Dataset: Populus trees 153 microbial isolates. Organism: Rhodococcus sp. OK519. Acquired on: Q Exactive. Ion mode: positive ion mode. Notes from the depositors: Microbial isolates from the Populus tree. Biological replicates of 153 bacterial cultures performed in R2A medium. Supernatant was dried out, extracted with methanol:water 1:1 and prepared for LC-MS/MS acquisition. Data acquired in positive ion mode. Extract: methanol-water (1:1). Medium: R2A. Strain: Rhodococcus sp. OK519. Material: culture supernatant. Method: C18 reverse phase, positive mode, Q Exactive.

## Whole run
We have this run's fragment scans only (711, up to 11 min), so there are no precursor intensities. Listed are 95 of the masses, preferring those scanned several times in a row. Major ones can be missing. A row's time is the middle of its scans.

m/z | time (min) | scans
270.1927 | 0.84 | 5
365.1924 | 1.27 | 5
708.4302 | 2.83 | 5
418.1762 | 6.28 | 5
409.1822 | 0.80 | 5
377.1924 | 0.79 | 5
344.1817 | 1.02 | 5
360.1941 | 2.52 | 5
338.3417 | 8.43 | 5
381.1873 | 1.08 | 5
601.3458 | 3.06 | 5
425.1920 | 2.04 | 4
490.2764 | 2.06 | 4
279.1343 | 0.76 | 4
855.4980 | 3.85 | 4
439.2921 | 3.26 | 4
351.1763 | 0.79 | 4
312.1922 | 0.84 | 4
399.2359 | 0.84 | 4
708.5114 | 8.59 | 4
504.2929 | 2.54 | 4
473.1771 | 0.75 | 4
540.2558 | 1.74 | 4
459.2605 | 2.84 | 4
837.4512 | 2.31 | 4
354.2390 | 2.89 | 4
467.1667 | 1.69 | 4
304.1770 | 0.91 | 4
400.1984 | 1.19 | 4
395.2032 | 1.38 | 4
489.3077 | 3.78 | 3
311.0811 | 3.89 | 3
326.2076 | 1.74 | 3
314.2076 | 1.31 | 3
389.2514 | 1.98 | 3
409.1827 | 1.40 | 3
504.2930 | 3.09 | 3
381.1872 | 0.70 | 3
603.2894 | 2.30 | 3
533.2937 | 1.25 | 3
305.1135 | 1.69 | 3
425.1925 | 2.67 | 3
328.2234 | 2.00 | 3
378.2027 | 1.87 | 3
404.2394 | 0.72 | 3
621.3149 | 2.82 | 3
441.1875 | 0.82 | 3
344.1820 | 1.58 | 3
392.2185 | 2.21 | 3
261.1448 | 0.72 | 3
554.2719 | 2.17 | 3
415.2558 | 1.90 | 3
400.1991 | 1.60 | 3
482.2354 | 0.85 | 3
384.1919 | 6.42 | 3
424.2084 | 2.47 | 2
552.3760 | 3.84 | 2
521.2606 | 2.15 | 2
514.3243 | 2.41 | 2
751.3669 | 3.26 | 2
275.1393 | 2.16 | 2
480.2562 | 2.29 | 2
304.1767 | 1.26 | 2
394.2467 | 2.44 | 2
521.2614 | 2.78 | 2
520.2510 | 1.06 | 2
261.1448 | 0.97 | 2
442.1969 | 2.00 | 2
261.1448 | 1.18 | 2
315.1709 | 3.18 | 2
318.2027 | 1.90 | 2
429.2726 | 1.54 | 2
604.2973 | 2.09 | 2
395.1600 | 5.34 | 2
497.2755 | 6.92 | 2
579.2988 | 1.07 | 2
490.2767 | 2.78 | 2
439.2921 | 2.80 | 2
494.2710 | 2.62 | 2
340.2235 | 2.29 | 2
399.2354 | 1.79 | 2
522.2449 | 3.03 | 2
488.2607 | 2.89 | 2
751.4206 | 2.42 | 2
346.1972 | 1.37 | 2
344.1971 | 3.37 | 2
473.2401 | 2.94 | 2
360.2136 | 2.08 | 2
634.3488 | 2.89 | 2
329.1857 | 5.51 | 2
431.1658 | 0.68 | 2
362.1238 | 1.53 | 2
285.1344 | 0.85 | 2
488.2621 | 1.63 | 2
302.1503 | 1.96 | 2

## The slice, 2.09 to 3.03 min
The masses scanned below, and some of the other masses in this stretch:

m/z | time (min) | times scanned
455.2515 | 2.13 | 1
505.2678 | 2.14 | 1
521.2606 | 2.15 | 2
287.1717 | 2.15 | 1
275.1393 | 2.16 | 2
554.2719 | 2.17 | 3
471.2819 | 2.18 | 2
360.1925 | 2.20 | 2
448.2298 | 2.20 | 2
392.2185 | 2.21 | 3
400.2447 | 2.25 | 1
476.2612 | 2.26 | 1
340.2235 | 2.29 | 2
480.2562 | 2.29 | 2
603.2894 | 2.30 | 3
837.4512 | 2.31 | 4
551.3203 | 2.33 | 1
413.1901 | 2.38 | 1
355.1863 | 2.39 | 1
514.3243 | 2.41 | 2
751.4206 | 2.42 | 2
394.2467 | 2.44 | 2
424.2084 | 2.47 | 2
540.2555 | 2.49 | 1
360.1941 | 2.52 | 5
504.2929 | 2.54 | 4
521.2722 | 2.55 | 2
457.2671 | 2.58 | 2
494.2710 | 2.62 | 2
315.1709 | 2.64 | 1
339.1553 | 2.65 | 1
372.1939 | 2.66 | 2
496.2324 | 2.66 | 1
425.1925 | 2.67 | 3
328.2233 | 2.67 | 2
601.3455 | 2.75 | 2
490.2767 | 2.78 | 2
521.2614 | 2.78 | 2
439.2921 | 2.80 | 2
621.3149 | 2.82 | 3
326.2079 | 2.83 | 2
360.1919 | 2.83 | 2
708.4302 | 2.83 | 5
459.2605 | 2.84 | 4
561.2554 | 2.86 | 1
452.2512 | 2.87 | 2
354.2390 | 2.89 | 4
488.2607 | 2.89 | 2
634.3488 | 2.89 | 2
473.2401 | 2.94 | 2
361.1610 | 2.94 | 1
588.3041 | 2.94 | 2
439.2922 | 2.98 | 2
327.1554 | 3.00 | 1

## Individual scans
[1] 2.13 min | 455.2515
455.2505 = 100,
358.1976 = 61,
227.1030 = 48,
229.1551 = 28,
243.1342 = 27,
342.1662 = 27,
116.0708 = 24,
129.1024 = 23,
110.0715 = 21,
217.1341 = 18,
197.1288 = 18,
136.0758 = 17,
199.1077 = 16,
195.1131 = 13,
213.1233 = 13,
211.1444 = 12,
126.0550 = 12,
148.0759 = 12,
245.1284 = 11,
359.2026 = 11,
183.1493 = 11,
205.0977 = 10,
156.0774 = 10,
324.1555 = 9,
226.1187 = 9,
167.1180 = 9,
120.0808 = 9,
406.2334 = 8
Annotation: C21H35N4O7+; most likely C21H34N4O7 as [M+H]+. No structure assigned. Class: Polypeptides.
Assigned peaks:
  110.0715 = C5H8N3+
  116.0708 = C5H10NO2+
  126.0550 = C6H8NO2+
  129.1024 = C6H13N2O+
  136.0758 = C8H10NO+
  148.0759 = C9H10NO+
  156.0774 = C6H10N3O2+
  167.1180 = C9H15N2O+
  183.1493 = C10H19N2O+
  195.1131 = C10H15N2O2+
  197.1288 = C10H17N2O2+
  199.1077 = C9H15N2O3+
  205.0977 = C11H13N2O2+
  211.1444 = C11H19N2O2+
  213.1233 = C10H17N2O3+
  217.1341 = C13H17N2O+
  226.1187 = C10H16N3O3+
  227.1030 = C10H15N2O4+
  229.1551 = C11H21N2O3+
  243.1342 = C11H19N2O4+
  245.1284 = C14H17N2O2+
  324.1555 = C15H22N3O5+
  342.1662 = C15H24N3O6+
  358.1976 = C16H28N3O6+
  455.2505 = precursor

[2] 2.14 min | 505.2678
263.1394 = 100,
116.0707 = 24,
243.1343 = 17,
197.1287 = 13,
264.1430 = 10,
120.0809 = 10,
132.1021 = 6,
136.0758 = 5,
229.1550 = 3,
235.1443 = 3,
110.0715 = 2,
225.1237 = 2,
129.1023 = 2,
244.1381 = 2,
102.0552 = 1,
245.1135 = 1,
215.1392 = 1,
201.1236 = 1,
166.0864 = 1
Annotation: Composition C25H37N4O7+; not identified further.
Assigned peaks:
  116.0707 = C5H10NO2+
  132.1021 = C6H14NO2+
  136.0758 = C8H10NO+
  197.1287 = C10H17N2O2+
  243.1343 = C11H19N2O4+
  263.1394 = C14H19N2O3+

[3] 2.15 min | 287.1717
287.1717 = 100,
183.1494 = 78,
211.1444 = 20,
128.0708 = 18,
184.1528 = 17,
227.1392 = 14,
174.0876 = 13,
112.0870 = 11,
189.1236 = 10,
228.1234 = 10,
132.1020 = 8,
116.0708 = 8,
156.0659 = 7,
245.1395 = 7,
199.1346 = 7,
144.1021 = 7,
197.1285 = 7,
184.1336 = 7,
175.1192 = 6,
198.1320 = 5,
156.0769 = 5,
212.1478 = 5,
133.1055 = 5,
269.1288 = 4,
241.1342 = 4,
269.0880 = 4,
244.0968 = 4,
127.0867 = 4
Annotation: Ion formula probably C12H23N4O4+.
Assigned peaks:
  112.0870 = C5H10N3+
  116.0708 = C5H10NO2+
  127.0867 = C6H11N2O+
  128.0708 = C6H10NO2+
  132.1020 = C6H14NO2+
  144.1021 = C7H14NO2+
  156.0659 = C7H10NO3+
  156.0769 = C6H10N3O2+
  174.0876 = C6H12N3O3+
  175.1192 = C6H15N4O2+
  183.1494 = C10H19N2O+
  184.1336 = C10H18NO2+
  189.1236 = C8H17N2O3+
  197.1285 = C10H17N2O2+
  211.1444 = C11H19N2O2+
  227.1392 = C11H19N2O3+
  228.1234 = C11H18NO4+
  287.1717 = precursor

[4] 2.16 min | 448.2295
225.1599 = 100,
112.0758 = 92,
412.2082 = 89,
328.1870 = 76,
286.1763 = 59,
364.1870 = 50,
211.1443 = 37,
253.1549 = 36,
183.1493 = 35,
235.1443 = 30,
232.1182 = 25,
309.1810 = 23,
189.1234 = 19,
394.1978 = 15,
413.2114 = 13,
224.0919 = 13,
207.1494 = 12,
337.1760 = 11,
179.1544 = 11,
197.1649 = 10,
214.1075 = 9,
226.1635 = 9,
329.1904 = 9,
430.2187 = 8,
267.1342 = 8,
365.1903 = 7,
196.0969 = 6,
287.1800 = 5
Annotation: C19H34N3O9+; most likely C19H33N3O9 as [M+H]+. No structure assigned.
Assigned peaks:
  112.0758 = C6H10NO+
  179.1544 = C11H19N2+
  183.1493 = C10H19N2O+
  189.1234 = C8H17N2O3+
  196.0969 = C10H14NO3+
  197.1649 = C11H21N2O+
  207.1494 = C12H19N2O+
  211.1443 = C11H19N2O2+
  214.1075 = C10H16NO4+
  224.0919 = C11H14NO4+
  225.1599 = C12H21N2O2+
  232.1182 = C10H18NO5+
  235.1443 = C13H19N2O2+
  253.1549 = C13H21N2O3+
  267.1342 = C13H19N2O4+
  286.1763 = C13H24N3O4+
  309.1810 = C16H25N2O4+
  328.1870 = C15H26N3O5+
  337.1760 = C17H25N2O5+
  364.1870 = C18H26N3O5+
  394.1978 = C19H28N3O6+
  412.2082 = C19H30N3O7+
  430.2187 = C19H32N3O8+

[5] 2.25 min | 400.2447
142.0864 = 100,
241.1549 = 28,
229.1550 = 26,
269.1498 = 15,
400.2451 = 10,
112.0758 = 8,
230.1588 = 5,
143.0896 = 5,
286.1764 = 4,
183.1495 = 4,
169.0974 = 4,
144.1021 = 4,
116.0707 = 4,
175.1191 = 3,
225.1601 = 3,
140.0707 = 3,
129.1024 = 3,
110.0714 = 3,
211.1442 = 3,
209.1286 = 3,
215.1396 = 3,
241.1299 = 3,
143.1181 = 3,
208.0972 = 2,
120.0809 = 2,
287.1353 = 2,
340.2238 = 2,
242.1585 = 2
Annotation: C19H34N3O6+; most likely C19H33N3O6 as [M+H]+. No structure assigned.
Assigned peaks:
  112.0758 = C6H10NO+
  142.0864 = C7H12NO2+
  183.1495 = C10H19N2O+
  229.1550 = C11H21N2O3+
  241.1549 = C12H21N2O3+
  269.1498 = C13H21N2O4+
  286.1764 = C13H24N3O4+
  400.2451 = precursor

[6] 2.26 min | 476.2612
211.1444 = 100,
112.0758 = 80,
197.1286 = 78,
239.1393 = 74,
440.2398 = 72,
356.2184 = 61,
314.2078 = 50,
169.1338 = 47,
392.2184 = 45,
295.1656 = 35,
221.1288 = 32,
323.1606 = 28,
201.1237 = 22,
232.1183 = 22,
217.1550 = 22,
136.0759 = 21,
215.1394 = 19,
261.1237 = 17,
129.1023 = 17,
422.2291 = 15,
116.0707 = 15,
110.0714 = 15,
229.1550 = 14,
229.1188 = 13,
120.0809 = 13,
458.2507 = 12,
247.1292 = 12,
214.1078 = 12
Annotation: Ion formula probably C22H34N7O5+.
Assigned peaks:
  110.0714 = C5H8N3+
  112.0758 = C6H10NO+
  116.0707 = C5H10NO2+
  129.1023 = C6H13N2O+
  136.0759 = C8H10NO+
  169.1338 = C9H17N2O+
  197.1286 = C10H17N2O2+
  201.1237 = C9H17N2O3+
  211.1444 = C11H19N2O2+
  214.1078 = C10H16NO4+
  215.1394 = C10H19N2O3+
  217.1550 = C10H21N2O3+
  221.1288 = C12H17N2O2+
  229.1188 = C10H17N2O4+
  229.1550 = C11H21N2O3+
  232.1183 = C10H18NO5+
  239.1393 = C12H19N2O3+
  247.1292 = C10H19N2O5+
  261.1237 = C14H17N2O3+
  314.2078 = C15H28N3O4+
  323.1606 = C16H23N2O5+
  422.2291 = C22H28N7O2+
  440.2398 = C22H30N7O3+
  458.2507 = C22H32N7O4+

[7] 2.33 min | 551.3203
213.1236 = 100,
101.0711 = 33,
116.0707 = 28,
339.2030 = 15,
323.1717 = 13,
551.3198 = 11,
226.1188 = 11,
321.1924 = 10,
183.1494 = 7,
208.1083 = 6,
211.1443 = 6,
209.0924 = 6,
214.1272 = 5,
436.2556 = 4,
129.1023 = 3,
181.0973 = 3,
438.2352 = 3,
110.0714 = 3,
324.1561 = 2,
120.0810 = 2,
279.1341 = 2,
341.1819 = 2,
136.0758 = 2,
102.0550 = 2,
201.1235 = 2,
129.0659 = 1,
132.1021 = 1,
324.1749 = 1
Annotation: C26H43N6O7+; most likely C26H42N6O7 as [M+H]+. No structure assigned.
Assigned peaks:
  101.0711 = C4H9N2O+
  116.0707 = C5H10NO2+
  183.1494 = C10H19N2O+
  208.1083 = C10H14N3O2+
  209.0924 = C10H13N2O3+
  211.1443 = C11H19N2O2+
  213.1236 = C10H17N2O3+
  226.1188 = C10H16N3O3+
  321.1924 = C16H25N4O3+
  323.1717 = C15H23N4O4+
  339.2030 = C16H27N4O4+
  551.3198 = precursor

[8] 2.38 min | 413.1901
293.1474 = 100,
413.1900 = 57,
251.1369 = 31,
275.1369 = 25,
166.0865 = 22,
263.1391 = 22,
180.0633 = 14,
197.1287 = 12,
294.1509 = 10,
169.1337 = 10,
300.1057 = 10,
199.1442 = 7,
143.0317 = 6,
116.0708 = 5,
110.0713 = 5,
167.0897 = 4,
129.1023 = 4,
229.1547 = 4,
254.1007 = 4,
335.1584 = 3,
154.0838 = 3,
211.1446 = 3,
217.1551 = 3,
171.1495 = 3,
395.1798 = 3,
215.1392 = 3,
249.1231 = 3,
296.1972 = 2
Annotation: C17H30N2NaO8+; most likely C17H30N2O8 as [M+Na]+. No structure assigned.
Assigned peaks:
  116.0708 = C5H10NO2+
  143.0317 = C4H8NaO4+
  166.0865 = C9H12NO2+
  169.1337 = C9H17N2O+
  180.0633 = C7H11NNaO3+
  197.1287 = C10H17N2O2+
  199.1442 = C10H19N2O2+
  251.1369 = C11H20N2NaO3+
  263.1391 = C14H19N2O3+
  275.1369 = C13H20N2NaO3+
  293.1474 = C13H22N2NaO4+
  300.1057 = C11H19NNaO7+
  413.1900 = precursor

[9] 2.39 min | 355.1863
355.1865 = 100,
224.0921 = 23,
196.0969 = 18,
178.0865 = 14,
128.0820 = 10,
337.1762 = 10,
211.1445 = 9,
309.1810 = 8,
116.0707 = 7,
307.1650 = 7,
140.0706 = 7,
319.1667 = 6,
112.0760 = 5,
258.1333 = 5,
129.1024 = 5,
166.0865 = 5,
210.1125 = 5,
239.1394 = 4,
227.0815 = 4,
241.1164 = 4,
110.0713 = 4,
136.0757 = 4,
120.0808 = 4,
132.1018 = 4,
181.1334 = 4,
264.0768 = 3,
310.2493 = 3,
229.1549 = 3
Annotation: Composition C17H27N2O6+; not identified further.
Assigned peaks:
  112.0760 = C6H10NO+
  116.0707 = C5H10NO2+
  129.1024 = C6H13N2O+
  132.1018 = C6H14NO2+
  136.0757 = C8H10NO+
  140.0706 = C7H10NO2+
  166.0865 = C9H12NO2+
  178.0865 = C10H12NO2+
  181.1334 = C10H17N2O+
  196.0969 = C10H14NO3+
  210.1125 = C11H16NO3+
  211.1445 = C11H19N2O2+
  224.0921 = C11H14NO4+
  229.1549 = C11H21N2O3+
  239.1394 = C12H19N2O3+
  258.1333 = C12H20NO5+
  307.1650 = C16H23N2O4+
  309.1810 = C16H25N2O4+
  319.1667 = C17H23N2O4+
  337.1762 = C17H25N2O5+
  355.1865 = precursor

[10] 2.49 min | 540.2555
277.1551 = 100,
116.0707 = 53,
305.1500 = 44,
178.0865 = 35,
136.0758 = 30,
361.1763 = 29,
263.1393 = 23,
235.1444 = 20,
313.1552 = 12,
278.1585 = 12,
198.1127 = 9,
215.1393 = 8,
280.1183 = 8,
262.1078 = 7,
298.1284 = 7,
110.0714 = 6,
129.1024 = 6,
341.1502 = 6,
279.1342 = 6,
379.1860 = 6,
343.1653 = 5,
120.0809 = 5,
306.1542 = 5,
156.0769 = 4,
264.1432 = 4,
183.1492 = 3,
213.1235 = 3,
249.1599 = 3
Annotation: C25H38N3O10+; most likely C25H37N3O10 as [M+H]+. No structure assigned.
Assigned peaks:
  110.0714 = C5H8N3+
  116.0707 = C5H10NO2+
  129.1024 = C6H13N2O+
  136.0758 = C8H10NO+
  156.0769 = C6H10N3O2+
  178.0865 = C10H12NO2+
  198.1127 = C10H16NO3+
  215.1393 = C10H19N2O3+
  235.1444 = C13H19N2O2+
  262.1078 = C14H16NO4+
  263.1393 = C14H19N2O3+
  277.1551 = C15H21N2O3+
  279.1342 = C14H19N2O4+
  280.1183 = C14H18NO5+
  298.1284 = C14H20NO6+
  305.1500 = C16H21N2O4+
  313.1552 = C18H21N2O3+
  343.1653 = C19H23N2O4+
  361.1763 = C19H25N2O5+
  379.1860 = C19H27N2O6+

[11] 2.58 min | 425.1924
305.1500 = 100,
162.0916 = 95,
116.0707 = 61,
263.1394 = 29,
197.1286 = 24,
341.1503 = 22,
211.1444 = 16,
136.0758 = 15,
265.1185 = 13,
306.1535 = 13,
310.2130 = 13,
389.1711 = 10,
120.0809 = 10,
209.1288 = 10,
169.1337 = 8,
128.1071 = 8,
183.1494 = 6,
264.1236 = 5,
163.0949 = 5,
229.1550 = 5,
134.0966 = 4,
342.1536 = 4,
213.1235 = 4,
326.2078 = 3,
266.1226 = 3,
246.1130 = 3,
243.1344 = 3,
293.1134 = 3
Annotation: C20H29N2O8+; most likely C20H28N2O8 as [M+H]+. No structure assigned.
Assigned peaks:
  116.0707 = C5H10NO2+
  128.1071 = C7H14NO+
  134.0966 = C9H12N+
  136.0758 = C8H10NO+
  162.0916 = C10H12NO+
  169.1337 = C9H17N2O+
  183.1494 = C10H19N2O+
  197.1286 = C10H17N2O2+
  209.1288 = C11H17N2O2+
  211.1444 = C11H19N2O2+
  229.1550 = C11H21N2O3+
  263.1394 = C14H19N2O3+
  264.1236 = C14H18NO4+
  265.1185 = C13H17N2O4+
  305.1500 = C16H21N2O4+
  341.1503 = C19H21N2O4+
  389.1711 = C20H25N2O6+

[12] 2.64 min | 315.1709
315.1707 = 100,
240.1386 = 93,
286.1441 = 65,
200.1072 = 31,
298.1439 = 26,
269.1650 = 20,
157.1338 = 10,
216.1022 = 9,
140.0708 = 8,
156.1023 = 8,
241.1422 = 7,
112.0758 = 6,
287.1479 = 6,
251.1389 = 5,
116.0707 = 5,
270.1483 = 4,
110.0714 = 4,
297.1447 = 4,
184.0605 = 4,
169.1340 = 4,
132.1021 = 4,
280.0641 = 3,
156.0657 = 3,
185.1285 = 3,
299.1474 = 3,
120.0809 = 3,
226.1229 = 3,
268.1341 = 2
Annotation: C18H23N2O3+; most likely C18H22N2O3 as [M+H]+. No structure assigned.
Assigned peaks:
  112.0758 = C6H10NO+
  116.0707 = C5H10NO2+
  132.1021 = C6H14NO2+
  140.0708 = C7H10NO2+
  156.1023 = C8H14NO2+
  157.1338 = C8H17N2O+
  169.1340 = C9H17N2O+
  200.1072 = C13H14NO+
  216.1022 = C13H14NO2+
  240.1386 = C16H18NO+
  251.1389 = C13H19N2O3+
  269.1650 = C17H21N2O+
  270.1483 = C17H20NO2+
  286.1441 = C17H20NO3+
  298.1439 = C18H20NO3+
  315.1707 = precursor

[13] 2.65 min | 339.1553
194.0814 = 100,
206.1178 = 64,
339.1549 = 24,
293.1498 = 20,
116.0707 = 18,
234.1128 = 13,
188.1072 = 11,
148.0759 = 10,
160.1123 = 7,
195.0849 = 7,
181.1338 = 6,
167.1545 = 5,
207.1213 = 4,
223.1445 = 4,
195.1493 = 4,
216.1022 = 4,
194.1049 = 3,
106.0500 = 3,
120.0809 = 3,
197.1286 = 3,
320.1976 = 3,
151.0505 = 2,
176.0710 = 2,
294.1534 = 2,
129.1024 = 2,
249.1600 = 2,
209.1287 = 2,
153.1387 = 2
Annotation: C16H23N2O6+; most likely C16H22N2O6 as [M+H]+. No structure assigned. Class: Carboxylic acids and derivatives.
Assigned peaks:
  116.0707 = C5H10NO2+
  148.0759 = C9H10NO+
  160.1123 = C11H14N+
  167.1545 = C10H19N2+
  181.1338 = C10H17N2O+
  188.1072 = C12H14NO+
  194.0814 = C10H12NO3+
  206.1178 = C12H16NO2+
  234.1128 = C13H16NO3+
  293.1498 = C15H21N2O4+
  339.1549 = precursor

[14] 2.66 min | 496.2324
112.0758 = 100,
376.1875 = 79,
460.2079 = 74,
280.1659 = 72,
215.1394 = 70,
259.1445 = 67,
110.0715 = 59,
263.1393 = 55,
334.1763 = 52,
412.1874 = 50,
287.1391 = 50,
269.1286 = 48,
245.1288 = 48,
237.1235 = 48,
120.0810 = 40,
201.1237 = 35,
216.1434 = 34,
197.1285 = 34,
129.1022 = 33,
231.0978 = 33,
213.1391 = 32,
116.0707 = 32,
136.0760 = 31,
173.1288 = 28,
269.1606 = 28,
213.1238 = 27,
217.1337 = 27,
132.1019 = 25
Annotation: Low-mass fragments fit 173.1288 C8H17N2O2+, 136.0760 C8H10NO+, 132.1019 C6H14NO2+, 129.1022 C6H13N2O+, 116.0707 C5H10NO2+, 112.0758 C6H10NO+, 110.0715 C5H8N3+.

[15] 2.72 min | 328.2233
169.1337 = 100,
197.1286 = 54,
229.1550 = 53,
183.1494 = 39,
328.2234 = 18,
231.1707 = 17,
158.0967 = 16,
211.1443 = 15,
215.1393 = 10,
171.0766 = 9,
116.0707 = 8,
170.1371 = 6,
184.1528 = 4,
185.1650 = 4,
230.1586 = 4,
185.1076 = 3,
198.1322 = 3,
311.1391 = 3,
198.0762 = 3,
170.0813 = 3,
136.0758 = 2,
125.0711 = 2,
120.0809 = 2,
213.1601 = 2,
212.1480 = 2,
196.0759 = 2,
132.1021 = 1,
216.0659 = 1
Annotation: C16H30N3O4+; most likely C16H29N3O4 as [M+H]+. No structure assigned.
Assigned peaks:
  116.0707 = C5H10NO2+
  158.0967 = C11H12N+
  169.1337 = C9H17N2O+
  171.0766 = C7H11N2O3+
  183.1494 = C10H19N2O+
  185.1650 = C10H21N2O+
  197.1286 = C10H17N2O2+
  211.1443 = C11H19N2O2+
  215.1393 = C10H19N2O3+
  229.1550 = C11H21N2O3+
  231.1707 = C11H23N2O3+
  328.2234 = precursor

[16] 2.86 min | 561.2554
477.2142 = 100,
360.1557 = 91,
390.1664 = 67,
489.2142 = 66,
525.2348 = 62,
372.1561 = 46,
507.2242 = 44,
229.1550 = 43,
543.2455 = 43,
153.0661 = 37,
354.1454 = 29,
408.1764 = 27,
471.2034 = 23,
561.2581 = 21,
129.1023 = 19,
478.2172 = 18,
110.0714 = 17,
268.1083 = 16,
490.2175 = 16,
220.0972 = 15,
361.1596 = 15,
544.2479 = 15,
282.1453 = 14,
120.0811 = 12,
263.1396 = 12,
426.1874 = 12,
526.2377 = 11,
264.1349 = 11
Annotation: Losses from the precursor: H2O to 543.2455, 2 H2O to 525.2348, 3 H2O to 507.2242. Ranked ion formulas (unconfirmed): C27H37N4O9+, score 0.59. Top candidate: [M+H]+ of C27H36N4O9. If C27H37N4O9+: fragment formulas: 543.2455 C27H35N4O8+, 525.2348 C27H33N4O7+, 507.2242 C27H31N4O6+, 426.1874 C19H28N3O8+, 408.1764 C19H26N3O7+, 390.1664 C19H24N3O6+, 372.1561 C19H22N3O5+, 360.1557 C18H22N3O5+, 354.1454 C19H20N3O4+, 282.1453 C13H20N3O4+, 268.1083 C15H14N3O2+, 264.1349 C13H18N3O3+, 263.1396 C14H19N2O3+, 229.1550 C11H21N2O3+, 220.0972 C12H14NO3+, 153.0661 C7H9N2O2+, 129.1023 C6H13N2O+, 110.0714 C5H8N3+.

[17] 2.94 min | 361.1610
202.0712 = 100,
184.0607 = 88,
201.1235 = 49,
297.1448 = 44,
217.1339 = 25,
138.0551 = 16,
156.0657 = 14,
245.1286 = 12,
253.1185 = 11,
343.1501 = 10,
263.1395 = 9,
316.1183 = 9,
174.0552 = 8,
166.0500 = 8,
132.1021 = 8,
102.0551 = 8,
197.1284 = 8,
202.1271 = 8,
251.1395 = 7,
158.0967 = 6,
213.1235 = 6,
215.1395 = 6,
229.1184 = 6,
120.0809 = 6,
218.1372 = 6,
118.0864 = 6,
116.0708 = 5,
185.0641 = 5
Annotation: C15H25N2O8+; most likely C15H24N2O8 as [M+H]+. No structure assigned.
Assigned peaks:
  102.0551 = C4H8NO2+
  116.0708 = C5H10NO2+
  118.0864 = C5H12NO2+
  132.1021 = C6H14NO2+
  138.0551 = C7H8NO2+
  156.0657 = C7H10NO3+
  158.0967 = C11H12N+
  166.0500 = C8H8NO3+
  174.0552 = C10H8NO2+
  184.0607 = C8H10NO4+
  197.1284 = C10H17N2O2+
  201.1235 = C9H17N2O3+
  202.0712 = C8H12NO5+
  213.1235 = C10H17N2O3+
  215.1395 = C10H19N2O3+
  217.1339 = C13H17N2O+
  229.1184 = C10H17N2O4+
  245.1286 = C14H17N2O2+
  251.1395 = C13H19N2O3+
  253.1185 = C12H17N2O4+
  263.1395 = C14H19N2O3+
  297.1448 = C14H21N2O5+
  343.1501 = C15H23N2O7+

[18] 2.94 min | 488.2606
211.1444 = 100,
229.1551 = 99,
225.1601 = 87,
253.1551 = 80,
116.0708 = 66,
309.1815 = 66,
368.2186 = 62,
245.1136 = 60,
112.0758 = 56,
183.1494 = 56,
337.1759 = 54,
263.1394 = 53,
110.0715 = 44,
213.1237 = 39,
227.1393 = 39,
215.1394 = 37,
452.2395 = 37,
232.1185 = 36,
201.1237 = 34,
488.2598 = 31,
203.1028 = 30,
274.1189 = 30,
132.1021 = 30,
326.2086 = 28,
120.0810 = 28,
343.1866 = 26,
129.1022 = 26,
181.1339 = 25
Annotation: C22H38N3O9+; most likely C22H37N3O9 as [M+H]+. No structure assigned.
Assigned peaks:
  110.0715 = C5H8N3+
  112.0758 = C6H10NO+
  116.0708 = C5H10NO2+
  129.1022 = C6H13N2O+
  132.1021 = C6H14NO2+
  181.1339 = C10H17N2O+
  183.1494 = C10H19N2O+
  201.1237 = C9H17N2O3+
  203.1028 = C8H15N2O4+
  211.1444 = C11H19N2O2+
  213.1237 = C10H17N2O3+
  215.1394 = C10H19N2O3+
  225.1601 = C12H21N2O2+
  227.1393 = C11H19N2O3+
  229.1551 = C11H21N2O3+
  232.1185 = C10H18NO5+
  245.1136 = C10H17N2O5+
  253.1551 = C13H21N2O3+
  263.1394 = C14H19N2O3+
  309.1815 = C16H25N2O4+
  326.2086 = C16H28N3O4+
  337.1759 = C17H25N2O5+
  343.1866 = C16H27N2O6+
  368.2186 = C18H30N3O5+
  452.2395 = C22H34N3O7+
  488.2598 = precursor

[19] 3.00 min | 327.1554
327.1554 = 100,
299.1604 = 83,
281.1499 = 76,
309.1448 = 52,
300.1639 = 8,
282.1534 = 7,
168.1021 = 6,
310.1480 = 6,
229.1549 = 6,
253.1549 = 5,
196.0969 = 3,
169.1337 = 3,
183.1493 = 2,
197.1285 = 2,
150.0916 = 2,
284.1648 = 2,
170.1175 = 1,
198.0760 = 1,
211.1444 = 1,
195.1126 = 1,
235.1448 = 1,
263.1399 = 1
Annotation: Composition C15H23N2O6+; not identified further.
Assigned peaks:
  168.1021 = C9H14NO2+
  229.1549 = C11H21N2O3+
  253.1549 = C13H21N2O3+
  281.1499 = C14H21N2O4+
  299.1604 = C14H23N2O5+
  309.1448 = C15H21N2O5+
  327.1554 = precursor

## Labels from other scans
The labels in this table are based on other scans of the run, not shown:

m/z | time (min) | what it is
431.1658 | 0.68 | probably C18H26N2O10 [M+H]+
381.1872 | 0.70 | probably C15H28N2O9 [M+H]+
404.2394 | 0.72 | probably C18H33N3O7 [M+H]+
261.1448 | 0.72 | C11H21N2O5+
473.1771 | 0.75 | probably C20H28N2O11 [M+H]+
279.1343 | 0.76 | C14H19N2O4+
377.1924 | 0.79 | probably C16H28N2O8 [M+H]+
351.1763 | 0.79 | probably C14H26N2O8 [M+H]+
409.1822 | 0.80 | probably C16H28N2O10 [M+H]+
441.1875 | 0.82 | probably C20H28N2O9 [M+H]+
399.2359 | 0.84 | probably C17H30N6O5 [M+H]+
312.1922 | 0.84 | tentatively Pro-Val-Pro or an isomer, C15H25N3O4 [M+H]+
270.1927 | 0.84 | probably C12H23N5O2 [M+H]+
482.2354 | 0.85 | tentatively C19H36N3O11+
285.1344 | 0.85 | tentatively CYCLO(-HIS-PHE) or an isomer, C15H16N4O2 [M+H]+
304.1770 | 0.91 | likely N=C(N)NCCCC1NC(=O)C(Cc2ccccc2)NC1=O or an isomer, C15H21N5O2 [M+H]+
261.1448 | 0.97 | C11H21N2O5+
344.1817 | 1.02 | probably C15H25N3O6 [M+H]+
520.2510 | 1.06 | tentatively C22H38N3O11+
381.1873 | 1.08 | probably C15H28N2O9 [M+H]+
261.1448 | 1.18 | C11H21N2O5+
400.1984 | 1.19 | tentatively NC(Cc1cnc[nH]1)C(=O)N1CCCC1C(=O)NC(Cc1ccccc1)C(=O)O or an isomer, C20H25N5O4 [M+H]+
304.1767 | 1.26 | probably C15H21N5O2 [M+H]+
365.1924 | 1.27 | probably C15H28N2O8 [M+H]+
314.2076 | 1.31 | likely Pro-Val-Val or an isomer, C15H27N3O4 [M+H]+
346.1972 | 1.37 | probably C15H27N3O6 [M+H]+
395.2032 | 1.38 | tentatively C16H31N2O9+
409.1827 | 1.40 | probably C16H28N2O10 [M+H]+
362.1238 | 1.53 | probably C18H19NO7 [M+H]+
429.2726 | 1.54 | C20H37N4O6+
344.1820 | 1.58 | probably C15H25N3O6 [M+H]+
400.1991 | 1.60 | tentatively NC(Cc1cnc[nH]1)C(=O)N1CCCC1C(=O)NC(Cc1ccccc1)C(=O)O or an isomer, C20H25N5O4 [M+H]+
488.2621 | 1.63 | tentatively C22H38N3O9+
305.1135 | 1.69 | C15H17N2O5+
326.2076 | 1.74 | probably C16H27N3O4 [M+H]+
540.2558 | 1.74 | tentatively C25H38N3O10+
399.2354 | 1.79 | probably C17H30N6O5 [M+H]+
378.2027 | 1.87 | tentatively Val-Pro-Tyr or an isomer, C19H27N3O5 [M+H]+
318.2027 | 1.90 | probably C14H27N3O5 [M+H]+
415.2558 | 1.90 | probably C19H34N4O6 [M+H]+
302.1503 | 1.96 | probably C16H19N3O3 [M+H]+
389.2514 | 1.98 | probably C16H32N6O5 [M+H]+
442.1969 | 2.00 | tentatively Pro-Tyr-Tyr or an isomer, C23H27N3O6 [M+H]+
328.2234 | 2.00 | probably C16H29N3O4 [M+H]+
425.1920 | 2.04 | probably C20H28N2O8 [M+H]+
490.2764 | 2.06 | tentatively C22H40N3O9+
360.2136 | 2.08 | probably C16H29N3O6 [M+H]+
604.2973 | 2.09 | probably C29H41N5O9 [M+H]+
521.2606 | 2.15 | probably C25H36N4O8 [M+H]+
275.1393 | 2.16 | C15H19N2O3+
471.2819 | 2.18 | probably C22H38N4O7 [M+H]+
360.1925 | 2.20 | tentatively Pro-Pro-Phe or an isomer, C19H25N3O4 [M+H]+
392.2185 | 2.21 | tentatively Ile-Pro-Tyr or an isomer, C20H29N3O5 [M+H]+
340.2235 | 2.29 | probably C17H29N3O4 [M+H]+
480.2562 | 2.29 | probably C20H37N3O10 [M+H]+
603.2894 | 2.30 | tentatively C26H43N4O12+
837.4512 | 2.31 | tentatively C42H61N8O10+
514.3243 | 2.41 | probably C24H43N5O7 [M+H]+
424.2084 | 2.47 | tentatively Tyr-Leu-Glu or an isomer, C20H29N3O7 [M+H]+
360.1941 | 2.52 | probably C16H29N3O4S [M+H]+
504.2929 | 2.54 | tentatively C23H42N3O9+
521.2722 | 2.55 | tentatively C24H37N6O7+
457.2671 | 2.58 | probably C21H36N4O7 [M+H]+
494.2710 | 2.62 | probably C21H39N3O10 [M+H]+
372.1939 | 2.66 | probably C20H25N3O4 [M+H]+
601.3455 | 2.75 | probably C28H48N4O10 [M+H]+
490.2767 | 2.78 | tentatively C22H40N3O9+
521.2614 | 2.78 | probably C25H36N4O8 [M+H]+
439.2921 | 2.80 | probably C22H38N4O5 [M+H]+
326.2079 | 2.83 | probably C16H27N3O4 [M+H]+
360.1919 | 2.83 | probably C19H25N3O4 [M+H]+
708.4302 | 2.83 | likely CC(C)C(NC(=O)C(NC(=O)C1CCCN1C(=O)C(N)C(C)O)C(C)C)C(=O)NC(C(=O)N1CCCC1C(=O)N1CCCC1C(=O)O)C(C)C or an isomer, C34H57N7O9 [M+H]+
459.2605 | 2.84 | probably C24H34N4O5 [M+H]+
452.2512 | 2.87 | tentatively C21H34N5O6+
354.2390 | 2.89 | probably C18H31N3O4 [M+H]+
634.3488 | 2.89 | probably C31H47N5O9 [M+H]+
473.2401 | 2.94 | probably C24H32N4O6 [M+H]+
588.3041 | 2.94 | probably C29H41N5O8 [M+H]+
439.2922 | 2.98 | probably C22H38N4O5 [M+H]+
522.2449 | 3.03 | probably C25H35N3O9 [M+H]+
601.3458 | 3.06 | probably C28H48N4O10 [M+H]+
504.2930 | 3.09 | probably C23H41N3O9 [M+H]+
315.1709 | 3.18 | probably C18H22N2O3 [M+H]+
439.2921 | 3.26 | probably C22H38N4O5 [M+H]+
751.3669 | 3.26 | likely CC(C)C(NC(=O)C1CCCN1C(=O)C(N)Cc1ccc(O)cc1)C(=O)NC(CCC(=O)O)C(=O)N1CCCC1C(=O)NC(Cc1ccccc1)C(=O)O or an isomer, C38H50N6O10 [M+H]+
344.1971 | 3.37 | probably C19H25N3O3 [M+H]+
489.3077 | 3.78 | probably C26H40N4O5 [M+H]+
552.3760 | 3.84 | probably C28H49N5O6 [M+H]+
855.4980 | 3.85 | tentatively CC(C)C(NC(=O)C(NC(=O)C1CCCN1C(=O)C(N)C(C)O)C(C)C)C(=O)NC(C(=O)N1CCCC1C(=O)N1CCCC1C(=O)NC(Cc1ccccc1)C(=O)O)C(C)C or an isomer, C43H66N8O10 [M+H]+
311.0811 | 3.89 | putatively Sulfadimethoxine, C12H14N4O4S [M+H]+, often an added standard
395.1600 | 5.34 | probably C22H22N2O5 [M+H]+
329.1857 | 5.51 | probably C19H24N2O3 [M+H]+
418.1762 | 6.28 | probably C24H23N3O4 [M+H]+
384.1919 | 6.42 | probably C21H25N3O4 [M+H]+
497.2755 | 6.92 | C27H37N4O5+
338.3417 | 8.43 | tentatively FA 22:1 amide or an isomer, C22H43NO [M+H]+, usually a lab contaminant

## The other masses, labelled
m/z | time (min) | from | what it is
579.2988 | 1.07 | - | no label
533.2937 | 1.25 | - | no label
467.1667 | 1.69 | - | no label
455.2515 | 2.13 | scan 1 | probably C21H34N4O7 [M+H]+
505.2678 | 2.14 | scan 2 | C25H37N4O7+
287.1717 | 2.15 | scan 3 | tentatively C12H23N4O4+
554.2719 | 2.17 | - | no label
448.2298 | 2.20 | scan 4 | probably C19H33N3O9 [M+H]+
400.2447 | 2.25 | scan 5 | probably C19H33N3O6 [M+H]+
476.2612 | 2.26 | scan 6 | tentatively C22H34N7O5+
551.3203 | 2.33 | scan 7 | probably C26H42N6O7 [M+H]+
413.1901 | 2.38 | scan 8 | probably C17H30N2O8 [M+Na]+
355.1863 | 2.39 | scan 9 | C17H27N2O6+
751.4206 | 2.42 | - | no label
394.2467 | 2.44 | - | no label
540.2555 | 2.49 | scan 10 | probably C25H37N3O10 [M+H]+
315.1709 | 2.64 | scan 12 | probably C18H22N2O3 [M+H]+
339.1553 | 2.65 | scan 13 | probably C16H22N2O6 [M+H]+
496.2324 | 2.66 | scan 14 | no label
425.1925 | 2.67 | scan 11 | probably C20H28N2O8 [M+H]+
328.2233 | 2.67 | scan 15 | probably C16H29N3O4 [M+H]+
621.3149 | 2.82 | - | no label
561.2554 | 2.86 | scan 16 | no label
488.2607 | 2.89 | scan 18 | probably C22H37N3O9 [M+H]+
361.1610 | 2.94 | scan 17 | probably C15H24N2O8 [M+H]+
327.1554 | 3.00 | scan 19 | C15H23N2O6+
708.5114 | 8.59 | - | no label